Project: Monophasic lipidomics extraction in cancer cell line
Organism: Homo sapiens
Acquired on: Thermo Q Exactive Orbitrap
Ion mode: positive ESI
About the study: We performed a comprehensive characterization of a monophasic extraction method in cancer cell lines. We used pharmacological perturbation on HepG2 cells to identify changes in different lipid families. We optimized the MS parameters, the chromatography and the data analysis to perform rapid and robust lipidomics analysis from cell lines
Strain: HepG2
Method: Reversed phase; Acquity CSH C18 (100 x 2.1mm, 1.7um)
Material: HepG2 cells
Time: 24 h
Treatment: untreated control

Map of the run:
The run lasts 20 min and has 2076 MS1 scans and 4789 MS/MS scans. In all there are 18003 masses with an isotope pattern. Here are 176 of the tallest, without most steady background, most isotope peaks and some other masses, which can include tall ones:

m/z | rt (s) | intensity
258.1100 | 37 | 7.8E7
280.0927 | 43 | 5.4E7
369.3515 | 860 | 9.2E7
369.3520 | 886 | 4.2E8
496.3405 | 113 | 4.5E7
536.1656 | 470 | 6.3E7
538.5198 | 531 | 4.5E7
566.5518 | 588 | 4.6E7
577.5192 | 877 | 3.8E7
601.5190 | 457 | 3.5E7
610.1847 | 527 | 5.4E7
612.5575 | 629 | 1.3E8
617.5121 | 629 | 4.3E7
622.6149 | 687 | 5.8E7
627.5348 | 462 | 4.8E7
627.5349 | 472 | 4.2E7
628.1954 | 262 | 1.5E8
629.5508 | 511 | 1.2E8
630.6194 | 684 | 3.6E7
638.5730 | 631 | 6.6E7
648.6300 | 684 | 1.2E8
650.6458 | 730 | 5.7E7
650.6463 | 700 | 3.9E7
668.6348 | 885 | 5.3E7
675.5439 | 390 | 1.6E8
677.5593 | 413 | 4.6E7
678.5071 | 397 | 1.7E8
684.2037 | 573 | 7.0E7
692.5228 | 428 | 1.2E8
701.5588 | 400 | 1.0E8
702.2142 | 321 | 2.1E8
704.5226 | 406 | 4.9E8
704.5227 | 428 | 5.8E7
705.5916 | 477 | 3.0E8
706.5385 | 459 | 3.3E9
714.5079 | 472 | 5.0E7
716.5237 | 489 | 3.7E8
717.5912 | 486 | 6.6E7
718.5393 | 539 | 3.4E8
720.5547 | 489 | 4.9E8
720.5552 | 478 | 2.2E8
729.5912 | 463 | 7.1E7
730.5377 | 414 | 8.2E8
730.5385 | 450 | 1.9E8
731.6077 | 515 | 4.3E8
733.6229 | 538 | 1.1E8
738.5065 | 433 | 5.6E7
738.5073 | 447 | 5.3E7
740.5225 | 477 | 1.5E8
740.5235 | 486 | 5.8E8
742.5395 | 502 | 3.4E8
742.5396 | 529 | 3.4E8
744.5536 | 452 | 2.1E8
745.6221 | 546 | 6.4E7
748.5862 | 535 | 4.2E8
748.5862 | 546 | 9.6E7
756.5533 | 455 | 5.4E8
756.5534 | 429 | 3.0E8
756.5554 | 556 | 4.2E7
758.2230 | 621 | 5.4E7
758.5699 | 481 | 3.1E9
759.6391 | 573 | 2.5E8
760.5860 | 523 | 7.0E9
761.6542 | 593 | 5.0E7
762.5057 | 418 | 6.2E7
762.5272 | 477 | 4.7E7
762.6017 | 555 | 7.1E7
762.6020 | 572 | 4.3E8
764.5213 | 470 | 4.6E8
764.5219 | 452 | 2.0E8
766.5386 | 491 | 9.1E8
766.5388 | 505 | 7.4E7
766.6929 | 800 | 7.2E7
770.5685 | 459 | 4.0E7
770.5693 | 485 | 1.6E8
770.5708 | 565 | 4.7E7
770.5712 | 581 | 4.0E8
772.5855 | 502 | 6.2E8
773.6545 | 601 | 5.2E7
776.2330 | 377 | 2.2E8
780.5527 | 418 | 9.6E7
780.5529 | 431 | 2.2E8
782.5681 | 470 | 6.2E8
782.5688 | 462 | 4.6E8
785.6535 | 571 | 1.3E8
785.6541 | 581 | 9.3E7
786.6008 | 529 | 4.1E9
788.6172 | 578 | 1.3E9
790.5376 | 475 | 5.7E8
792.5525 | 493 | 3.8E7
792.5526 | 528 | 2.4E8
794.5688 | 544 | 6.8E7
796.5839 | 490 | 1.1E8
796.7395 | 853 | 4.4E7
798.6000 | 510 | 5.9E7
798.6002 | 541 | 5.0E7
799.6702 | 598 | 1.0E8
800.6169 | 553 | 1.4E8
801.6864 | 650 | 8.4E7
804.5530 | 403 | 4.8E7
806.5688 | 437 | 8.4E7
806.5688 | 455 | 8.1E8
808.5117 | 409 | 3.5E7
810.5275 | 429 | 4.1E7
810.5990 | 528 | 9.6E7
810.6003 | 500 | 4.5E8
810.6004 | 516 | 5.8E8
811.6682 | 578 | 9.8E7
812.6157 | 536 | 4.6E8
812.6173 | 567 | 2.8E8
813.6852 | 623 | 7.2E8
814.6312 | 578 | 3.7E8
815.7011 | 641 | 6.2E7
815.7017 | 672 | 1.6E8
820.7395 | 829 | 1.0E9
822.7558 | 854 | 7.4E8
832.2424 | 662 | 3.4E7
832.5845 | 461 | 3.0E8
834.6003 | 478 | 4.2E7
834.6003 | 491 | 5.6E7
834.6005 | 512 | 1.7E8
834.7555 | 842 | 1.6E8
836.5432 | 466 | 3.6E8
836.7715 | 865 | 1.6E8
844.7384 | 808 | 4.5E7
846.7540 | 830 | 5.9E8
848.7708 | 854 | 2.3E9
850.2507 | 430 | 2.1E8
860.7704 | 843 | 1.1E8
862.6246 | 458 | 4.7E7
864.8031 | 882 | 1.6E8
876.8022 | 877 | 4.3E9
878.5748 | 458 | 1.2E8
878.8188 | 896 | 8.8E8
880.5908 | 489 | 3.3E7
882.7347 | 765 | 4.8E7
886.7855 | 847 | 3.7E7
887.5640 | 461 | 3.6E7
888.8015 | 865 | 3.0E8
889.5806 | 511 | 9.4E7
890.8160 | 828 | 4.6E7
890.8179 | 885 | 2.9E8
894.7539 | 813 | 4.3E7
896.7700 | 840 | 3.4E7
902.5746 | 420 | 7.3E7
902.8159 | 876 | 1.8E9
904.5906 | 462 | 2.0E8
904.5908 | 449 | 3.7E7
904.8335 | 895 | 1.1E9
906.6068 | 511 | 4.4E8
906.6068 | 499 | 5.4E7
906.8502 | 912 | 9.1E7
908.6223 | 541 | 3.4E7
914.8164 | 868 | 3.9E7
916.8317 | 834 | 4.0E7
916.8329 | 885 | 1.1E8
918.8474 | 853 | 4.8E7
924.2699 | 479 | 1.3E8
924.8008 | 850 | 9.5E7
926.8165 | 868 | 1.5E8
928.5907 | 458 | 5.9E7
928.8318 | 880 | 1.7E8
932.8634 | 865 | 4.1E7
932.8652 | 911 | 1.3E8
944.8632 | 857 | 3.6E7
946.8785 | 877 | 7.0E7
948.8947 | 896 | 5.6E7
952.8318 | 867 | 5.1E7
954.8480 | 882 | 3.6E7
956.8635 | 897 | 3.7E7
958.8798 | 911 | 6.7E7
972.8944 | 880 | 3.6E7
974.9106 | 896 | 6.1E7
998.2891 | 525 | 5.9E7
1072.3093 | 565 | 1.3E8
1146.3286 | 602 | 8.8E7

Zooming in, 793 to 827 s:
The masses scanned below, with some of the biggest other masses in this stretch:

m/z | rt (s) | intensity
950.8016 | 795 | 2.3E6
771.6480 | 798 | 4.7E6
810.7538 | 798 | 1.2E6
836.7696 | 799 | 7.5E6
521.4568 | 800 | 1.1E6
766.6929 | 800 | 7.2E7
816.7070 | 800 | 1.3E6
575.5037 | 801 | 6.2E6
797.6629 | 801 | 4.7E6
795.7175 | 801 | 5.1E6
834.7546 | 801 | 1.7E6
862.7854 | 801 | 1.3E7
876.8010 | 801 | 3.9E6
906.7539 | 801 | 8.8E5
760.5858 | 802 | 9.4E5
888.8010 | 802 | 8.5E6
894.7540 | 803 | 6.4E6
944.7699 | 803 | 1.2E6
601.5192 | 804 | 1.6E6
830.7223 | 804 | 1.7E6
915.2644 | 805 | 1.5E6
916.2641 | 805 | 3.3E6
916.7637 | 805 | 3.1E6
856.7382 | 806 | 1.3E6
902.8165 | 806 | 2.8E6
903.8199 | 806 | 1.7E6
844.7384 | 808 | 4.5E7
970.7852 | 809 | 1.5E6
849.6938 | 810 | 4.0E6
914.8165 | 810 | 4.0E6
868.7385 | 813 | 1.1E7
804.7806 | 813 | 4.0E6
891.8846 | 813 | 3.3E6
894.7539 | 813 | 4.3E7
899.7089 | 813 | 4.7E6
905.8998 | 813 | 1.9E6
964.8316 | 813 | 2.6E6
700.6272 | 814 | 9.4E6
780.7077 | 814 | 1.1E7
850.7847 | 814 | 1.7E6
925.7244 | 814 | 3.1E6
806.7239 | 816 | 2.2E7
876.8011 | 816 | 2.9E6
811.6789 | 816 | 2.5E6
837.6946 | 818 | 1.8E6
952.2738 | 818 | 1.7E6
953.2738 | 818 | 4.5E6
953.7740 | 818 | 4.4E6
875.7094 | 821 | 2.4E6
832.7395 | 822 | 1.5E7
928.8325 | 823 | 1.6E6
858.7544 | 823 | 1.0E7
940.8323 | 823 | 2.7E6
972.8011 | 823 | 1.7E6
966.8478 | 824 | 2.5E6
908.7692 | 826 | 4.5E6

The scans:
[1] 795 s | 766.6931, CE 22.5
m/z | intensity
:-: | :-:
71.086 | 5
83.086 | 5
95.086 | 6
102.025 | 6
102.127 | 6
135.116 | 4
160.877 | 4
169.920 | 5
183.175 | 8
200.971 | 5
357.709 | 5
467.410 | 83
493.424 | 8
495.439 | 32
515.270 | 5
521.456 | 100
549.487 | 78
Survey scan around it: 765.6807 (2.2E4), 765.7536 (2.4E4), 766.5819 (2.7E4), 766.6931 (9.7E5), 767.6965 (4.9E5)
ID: triacylglycerol; TG 44:1; C47H88O6; [M+NH4]+.
Annotated peaks:
71.086 = C5H11+
83.086 = C6H11+
95.086 = C7H11+
102.127 = C6H16N+
135.116 = C10H15+
183.175 = C12H23O+
467.410 = C29H55O4+
493.424 = C31H57O4+
495.439 = C31H59O4+
521.456 = C33H61O4+
549.487 = C35H65O4+

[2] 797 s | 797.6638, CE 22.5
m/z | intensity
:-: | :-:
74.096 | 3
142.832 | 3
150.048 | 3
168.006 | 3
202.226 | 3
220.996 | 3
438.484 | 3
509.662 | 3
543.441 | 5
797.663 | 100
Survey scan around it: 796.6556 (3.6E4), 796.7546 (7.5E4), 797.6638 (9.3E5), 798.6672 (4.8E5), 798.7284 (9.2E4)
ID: Ion formula probably C49H90NaO6+. A better scan would help confirm this.

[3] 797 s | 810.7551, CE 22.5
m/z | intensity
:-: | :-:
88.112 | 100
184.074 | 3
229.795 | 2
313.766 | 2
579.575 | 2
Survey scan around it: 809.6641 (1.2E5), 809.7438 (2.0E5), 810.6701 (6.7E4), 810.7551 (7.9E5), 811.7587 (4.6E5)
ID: Ion formula C50H100NO6+; adduct and structure open. Confidence 0.93.
Annotated peaks:
88.112 = C5H14N+

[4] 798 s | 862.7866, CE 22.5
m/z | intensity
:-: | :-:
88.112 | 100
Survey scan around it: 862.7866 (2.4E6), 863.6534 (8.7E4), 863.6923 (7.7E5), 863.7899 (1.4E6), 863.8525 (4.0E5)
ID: Ion formula probably C54H104NO6+. Confidence 0.74.
Annotated peaks:
88.112 = C5H14N+

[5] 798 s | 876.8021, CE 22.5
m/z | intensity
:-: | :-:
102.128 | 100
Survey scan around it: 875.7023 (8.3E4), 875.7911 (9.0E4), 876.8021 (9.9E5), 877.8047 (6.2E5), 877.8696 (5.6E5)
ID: Ion formula probably C55H106NO6+. Confidence 0.72.

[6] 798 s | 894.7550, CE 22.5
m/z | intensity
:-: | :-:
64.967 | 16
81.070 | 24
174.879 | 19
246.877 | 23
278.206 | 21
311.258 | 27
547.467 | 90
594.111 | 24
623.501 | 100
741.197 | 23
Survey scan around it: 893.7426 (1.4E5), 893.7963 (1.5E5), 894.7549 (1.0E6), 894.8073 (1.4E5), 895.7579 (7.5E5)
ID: C57H100NO6+; most likely C57H96O6 as [M+NH4]+. No structure assigned.

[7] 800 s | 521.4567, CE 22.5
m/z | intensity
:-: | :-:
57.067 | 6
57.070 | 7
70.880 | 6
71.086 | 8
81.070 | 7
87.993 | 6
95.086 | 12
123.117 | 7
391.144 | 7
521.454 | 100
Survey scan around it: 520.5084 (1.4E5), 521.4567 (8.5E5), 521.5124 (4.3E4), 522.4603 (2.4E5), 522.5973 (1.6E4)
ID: Elutes with scan 1, whose fragments include this mass, so it may be a piece formed before the scan. Going by this scan only: Ion formula probably C33H61O4+. The call may need more than this one scan. Confidence 0.52.
Annotated peaks:
57.070 = C4H9+
71.086 = C5H11+
81.070 = C6H9+
95.086 = C7H11+
123.117 = C9H15+
521.454 = precursor

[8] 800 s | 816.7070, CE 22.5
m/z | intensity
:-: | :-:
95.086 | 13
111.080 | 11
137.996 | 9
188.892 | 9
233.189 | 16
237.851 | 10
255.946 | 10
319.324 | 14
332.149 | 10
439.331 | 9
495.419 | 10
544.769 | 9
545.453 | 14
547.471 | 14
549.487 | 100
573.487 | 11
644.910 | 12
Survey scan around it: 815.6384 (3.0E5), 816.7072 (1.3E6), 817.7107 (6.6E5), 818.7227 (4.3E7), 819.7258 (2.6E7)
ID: C51H94NO6+; most likely C51H90O6 as [M+NH4]+. No structure assigned. Confidence 1.00. Likely class: Glycerolipids.
Annotated peaks:
95.086 = C7H11+
111.080 = C7H11O+
233.189 = C16H25O+
547.471 = C35H63O4+
549.487 = C35H65O4+
573.487 = C37H65O4+

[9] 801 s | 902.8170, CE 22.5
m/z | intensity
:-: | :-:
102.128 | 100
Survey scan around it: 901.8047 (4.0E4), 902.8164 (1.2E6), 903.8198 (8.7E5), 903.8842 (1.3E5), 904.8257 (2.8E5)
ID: Ion formula C57H108NO6+; adduct and structure open. Confidence 0.98. Likely class: Glycerolipids.

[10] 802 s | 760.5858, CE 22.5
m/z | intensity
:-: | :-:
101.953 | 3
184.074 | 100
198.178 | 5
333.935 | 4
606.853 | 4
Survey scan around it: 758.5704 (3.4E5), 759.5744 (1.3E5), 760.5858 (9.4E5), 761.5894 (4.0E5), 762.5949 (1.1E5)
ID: [M+H]+ of PC 34:1, C42H82NO8P (rule-based lipid annotation). Only the total of carbons and double bonds is known.
Annotated peaks:
184.074 = C5H15NO4P+

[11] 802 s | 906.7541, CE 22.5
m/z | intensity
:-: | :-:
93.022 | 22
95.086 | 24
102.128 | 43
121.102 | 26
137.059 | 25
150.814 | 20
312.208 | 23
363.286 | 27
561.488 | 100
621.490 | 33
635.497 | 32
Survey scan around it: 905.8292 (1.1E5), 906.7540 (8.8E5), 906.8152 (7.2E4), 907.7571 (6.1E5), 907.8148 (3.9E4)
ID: Ion formula C58H100NO6+; adduct and structure open. Confidence 0.93. Likely class: Glycerolipids.
Annotated peaks:
95.086 = C7H11+
121.102 = C9H13+
137.059 = C8H9O2+
312.208 = C21H28O2+•
561.488 = C36H65O4+
621.490 = C41H65O4+

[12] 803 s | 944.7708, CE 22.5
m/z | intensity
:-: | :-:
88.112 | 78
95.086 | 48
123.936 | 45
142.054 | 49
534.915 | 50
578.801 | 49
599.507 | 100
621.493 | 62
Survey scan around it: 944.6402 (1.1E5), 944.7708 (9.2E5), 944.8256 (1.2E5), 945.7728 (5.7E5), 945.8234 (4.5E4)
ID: Ion formula probably C61H102NO6+. Confidence 0.85. Likely class: Glycerolipids.
Annotated peaks:
95.086 = C7H11+
621.493 = C37H67NO6+•

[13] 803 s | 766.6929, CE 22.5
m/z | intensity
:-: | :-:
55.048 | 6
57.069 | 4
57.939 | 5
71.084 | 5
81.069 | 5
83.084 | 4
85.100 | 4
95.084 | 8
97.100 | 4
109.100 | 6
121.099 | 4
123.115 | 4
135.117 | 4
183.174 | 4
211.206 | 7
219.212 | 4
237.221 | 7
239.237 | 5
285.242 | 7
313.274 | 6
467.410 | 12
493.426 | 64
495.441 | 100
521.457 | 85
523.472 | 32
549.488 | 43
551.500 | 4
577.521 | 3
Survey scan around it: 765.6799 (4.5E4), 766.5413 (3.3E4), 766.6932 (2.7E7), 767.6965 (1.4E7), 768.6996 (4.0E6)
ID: [M+NH4]+ of TG 44:1, C47H88O6 (rule-based lipid annotation). Sum composition; the individual chains are not resolved.
Annotated peaks:
57.069 = C4H9+
135.117 = C10H15+
183.174 = C12H23O+
211.206 = C14H27O+
219.212 = C16H27+
237.221 = C16H29O+
239.237 = C16H31O+
285.242 = C17H33O3+
313.274 = C19H37O3+
467.410 = C29H55O4+
493.426 = C31H57O4+
495.441 = C31H59O4+
521.457 = C33H61O4+
523.472 = C33H63O4+
549.488 = C35H65O4+

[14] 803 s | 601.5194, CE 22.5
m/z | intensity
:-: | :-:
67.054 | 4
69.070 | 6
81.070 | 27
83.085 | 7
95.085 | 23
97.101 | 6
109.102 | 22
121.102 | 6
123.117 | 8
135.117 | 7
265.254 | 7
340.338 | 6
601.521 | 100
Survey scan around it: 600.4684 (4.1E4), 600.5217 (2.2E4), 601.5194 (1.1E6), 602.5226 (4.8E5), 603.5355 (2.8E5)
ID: Ion formula probably C39H69O4+.
Annotated peaks:
67.054 = C5H7+
69.070 = C5H9+
81.070 = C6H9+
83.085 = C6H11+
95.085 = C7H11+
97.101 = C7H13+
109.102 = C8H13+
123.117 = C9H15+
135.117 = C10H15+
265.254 = C18H33O+
601.521 = precursor

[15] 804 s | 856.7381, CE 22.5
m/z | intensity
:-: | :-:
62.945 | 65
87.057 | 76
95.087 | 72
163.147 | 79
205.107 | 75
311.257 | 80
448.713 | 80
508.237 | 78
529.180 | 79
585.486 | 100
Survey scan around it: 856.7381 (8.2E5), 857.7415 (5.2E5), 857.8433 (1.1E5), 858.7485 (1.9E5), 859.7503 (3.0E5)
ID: C54H98NO6+; most likely C54H94O6 as [M+NH4]+. No structure assigned.

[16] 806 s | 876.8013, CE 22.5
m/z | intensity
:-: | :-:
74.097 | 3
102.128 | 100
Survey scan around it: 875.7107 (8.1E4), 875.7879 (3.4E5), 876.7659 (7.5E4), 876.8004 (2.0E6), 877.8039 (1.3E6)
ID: Ion formula probably C55H106NO6+. Confidence 0.85. Likely class: Glycerolipids.

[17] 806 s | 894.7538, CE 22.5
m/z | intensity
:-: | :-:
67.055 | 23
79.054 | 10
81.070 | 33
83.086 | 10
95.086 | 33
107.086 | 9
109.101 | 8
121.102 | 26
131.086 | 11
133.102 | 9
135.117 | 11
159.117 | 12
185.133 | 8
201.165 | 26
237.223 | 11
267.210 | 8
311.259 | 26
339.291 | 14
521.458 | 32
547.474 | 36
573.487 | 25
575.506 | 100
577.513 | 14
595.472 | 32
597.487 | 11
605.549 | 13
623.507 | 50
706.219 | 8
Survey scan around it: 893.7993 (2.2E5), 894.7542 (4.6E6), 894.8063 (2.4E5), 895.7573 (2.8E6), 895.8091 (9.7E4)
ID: Ion formula C57H100NO6+; adduct and structure open. Confidence 0.94. Likely class: Glycerolipids.
Annotated peaks:
67.055 = C5H7+
79.054 = C6H7+
81.070 = C6H9+
83.086 = C6H11+
95.086 = C7H11+
107.086 = C8H11+
109.101 = C8H13+
121.102 = C9H13+
131.086 = C10H11+
133.102 = C10H13+
135.117 = C10H15+
159.117 = C12H15+
185.133 = C14H17+
201.165 = C15H21+
237.223 = C16H29O+
267.210 = C20H27+
311.259 = C19H35O3+
339.291 = C21H39O3+
521.458 = C33H61O4+
547.474 = C35H63O4+
573.487 = C37H65O4+
595.472 = C39H63O4+
597.487 = C39H65O4+
605.549 = C39H73O4+
623.507 = C41H67O4+

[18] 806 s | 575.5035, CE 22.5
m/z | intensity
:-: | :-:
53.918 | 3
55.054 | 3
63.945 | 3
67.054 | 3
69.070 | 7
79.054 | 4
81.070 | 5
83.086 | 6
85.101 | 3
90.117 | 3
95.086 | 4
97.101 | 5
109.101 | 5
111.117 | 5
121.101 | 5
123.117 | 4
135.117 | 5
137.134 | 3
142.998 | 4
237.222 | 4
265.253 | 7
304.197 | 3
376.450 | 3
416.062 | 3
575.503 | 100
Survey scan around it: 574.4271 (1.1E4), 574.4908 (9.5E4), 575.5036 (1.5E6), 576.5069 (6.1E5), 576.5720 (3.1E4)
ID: Ion formula probably C37H67O4+. Confidence 0.84.
Annotated peaks:
55.054 = C4H7+
67.054 = C5H7+
69.070 = C5H9+
79.054 = C6H7+
81.070 = C6H9+
83.086 = C6H11+
85.101 = C6H13+
95.086 = C7H11+
97.101 = C7H13+
109.101 = C8H13+
111.117 = C8H15+
121.101 = C9H13+
123.117 = C9H15+
135.117 = C10H15+
237.222 = C16H29O+
265.253 = C18H33O+
575.503 = precursor

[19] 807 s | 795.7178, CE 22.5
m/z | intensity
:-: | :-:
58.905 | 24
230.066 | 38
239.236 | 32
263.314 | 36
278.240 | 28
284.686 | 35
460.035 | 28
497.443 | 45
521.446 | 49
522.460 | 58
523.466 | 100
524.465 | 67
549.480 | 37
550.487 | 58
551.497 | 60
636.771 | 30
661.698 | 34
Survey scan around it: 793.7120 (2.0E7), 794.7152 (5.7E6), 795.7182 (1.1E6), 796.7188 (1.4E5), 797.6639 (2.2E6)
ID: Ion formula probably C48H95N2O6+. A better scan would help confirm this.

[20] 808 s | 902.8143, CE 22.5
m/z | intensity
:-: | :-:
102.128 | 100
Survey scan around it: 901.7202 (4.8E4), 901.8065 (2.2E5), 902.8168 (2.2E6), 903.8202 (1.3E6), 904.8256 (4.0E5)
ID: Ion formula probably C57H108NO6+. Confidence 0.82. Likely class: Glycerolipids.

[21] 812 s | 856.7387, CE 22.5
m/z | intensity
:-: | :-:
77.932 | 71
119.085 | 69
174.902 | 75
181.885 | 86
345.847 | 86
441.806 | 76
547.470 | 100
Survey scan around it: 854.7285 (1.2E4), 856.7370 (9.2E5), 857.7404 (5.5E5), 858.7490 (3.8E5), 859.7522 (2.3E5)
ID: Ion formula probably C54H98NO6+.

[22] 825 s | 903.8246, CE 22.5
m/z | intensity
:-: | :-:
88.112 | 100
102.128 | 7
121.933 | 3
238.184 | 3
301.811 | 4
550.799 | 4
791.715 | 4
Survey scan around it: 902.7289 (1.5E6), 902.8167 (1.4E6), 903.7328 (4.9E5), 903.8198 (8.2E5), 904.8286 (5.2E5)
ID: Ion formula C57H108NO6+; adduct and structure open. The selected precursor is its M+1 isotope peak. Confidence 0.93.

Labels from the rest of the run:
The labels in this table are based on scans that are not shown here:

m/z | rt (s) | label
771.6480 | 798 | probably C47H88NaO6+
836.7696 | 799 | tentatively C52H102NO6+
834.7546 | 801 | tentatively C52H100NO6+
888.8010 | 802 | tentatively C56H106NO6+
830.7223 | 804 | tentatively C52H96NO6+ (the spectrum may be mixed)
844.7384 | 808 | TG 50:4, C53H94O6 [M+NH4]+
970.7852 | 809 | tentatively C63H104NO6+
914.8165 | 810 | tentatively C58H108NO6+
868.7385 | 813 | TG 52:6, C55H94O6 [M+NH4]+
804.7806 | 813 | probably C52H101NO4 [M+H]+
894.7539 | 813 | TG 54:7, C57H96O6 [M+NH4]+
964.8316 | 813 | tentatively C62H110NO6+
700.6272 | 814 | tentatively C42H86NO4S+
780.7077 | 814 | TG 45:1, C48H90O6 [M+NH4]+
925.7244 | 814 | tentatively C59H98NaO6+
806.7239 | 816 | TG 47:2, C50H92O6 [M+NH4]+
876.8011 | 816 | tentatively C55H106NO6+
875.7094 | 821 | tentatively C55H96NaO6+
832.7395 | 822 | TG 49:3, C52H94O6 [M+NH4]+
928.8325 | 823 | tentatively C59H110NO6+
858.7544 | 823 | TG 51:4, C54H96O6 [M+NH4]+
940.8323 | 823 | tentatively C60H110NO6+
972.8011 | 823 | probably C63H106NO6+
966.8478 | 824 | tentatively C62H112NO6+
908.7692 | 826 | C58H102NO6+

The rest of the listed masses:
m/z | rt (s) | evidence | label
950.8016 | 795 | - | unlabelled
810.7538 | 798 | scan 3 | C50H100NO6+
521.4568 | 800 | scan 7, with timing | C33H61O4+, probably an in-source fragment of the molecule that gives 766.6929 (TG 44:1)
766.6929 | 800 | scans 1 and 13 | TG 44:1, C47H88O6 [M+NH4]+
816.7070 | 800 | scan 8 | probably C51H90O6 [M+NH4]+
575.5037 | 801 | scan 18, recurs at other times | tentatively C37H67O4+ (perhaps background, or a peak's tail)
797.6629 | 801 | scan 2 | tentatively C49H90NaO6+
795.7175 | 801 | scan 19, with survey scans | probably an isotope peak of 792.7084, and not the ion that its scan alone suggests
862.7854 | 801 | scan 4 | tentatively C54H104NO6+
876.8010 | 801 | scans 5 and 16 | tentatively C55H106NO6+
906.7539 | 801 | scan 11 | C58H100NO6+
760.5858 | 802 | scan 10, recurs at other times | PC 34:1, C42H82NO8P [M+H]+ (perhaps background, or a peak's tail)
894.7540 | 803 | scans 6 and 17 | probably C57H96O6 [M+NH4]+
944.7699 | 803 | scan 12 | tentatively C61H102NO6+
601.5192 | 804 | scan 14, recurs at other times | tentatively C39H69O4+ (perhaps background, or a peak's tail)
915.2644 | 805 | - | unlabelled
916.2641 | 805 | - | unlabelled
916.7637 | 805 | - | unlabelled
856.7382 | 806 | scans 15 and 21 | probably C54H94O6 [M+NH4]+
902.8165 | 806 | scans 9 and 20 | C57H108NO6+
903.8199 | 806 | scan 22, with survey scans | probably an isotope peak of 902.8165
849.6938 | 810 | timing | probably [M+Na]+ of the molecule that gives 844.7384 (TG 50:4)
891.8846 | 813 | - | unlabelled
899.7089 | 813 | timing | probably [M+Na]+ of the molecule that gives 894.7539 (TG 54:7)
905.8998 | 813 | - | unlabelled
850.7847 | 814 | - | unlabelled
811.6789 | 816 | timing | probably [M+Na]+ of the molecule that gives 806.7239 (TG 47:2)
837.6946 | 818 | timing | probably [M+Na]+ of the molecule that gives 832.7395 (TG 49:3)
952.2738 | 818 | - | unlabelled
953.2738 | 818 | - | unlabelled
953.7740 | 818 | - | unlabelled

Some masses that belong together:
- At 800 s, 2 masses probably come from one molecule, TG 44:1 (C47H88O6): 766.6929 [M+NH4]+ and 521.4568 fragment.
- At 808 s, 2 masses probably come from one molecule, TG 50:4 (C53H94O6): 844.7384 [M+NH4]+ and 849.6938 [M+Na]+.
- At 813 s, 2 masses probably come from one molecule, TG 54:7 (C57H96O6): 894.7539 [M+NH4]+ and 899.7089 [M+Na]+.
- At 816 s, 2 masses probably come from one molecule, TG 47:2 (C50H92O6): 806.7239 [M+NH4]+ and 811.6789 [M+Na]+.
- At 822 s, 2 masses probably come from one molecule, TG 49:3 (C52H94O6): 832.7395 [M+NH4]+ and 837.6946 [M+Na]+.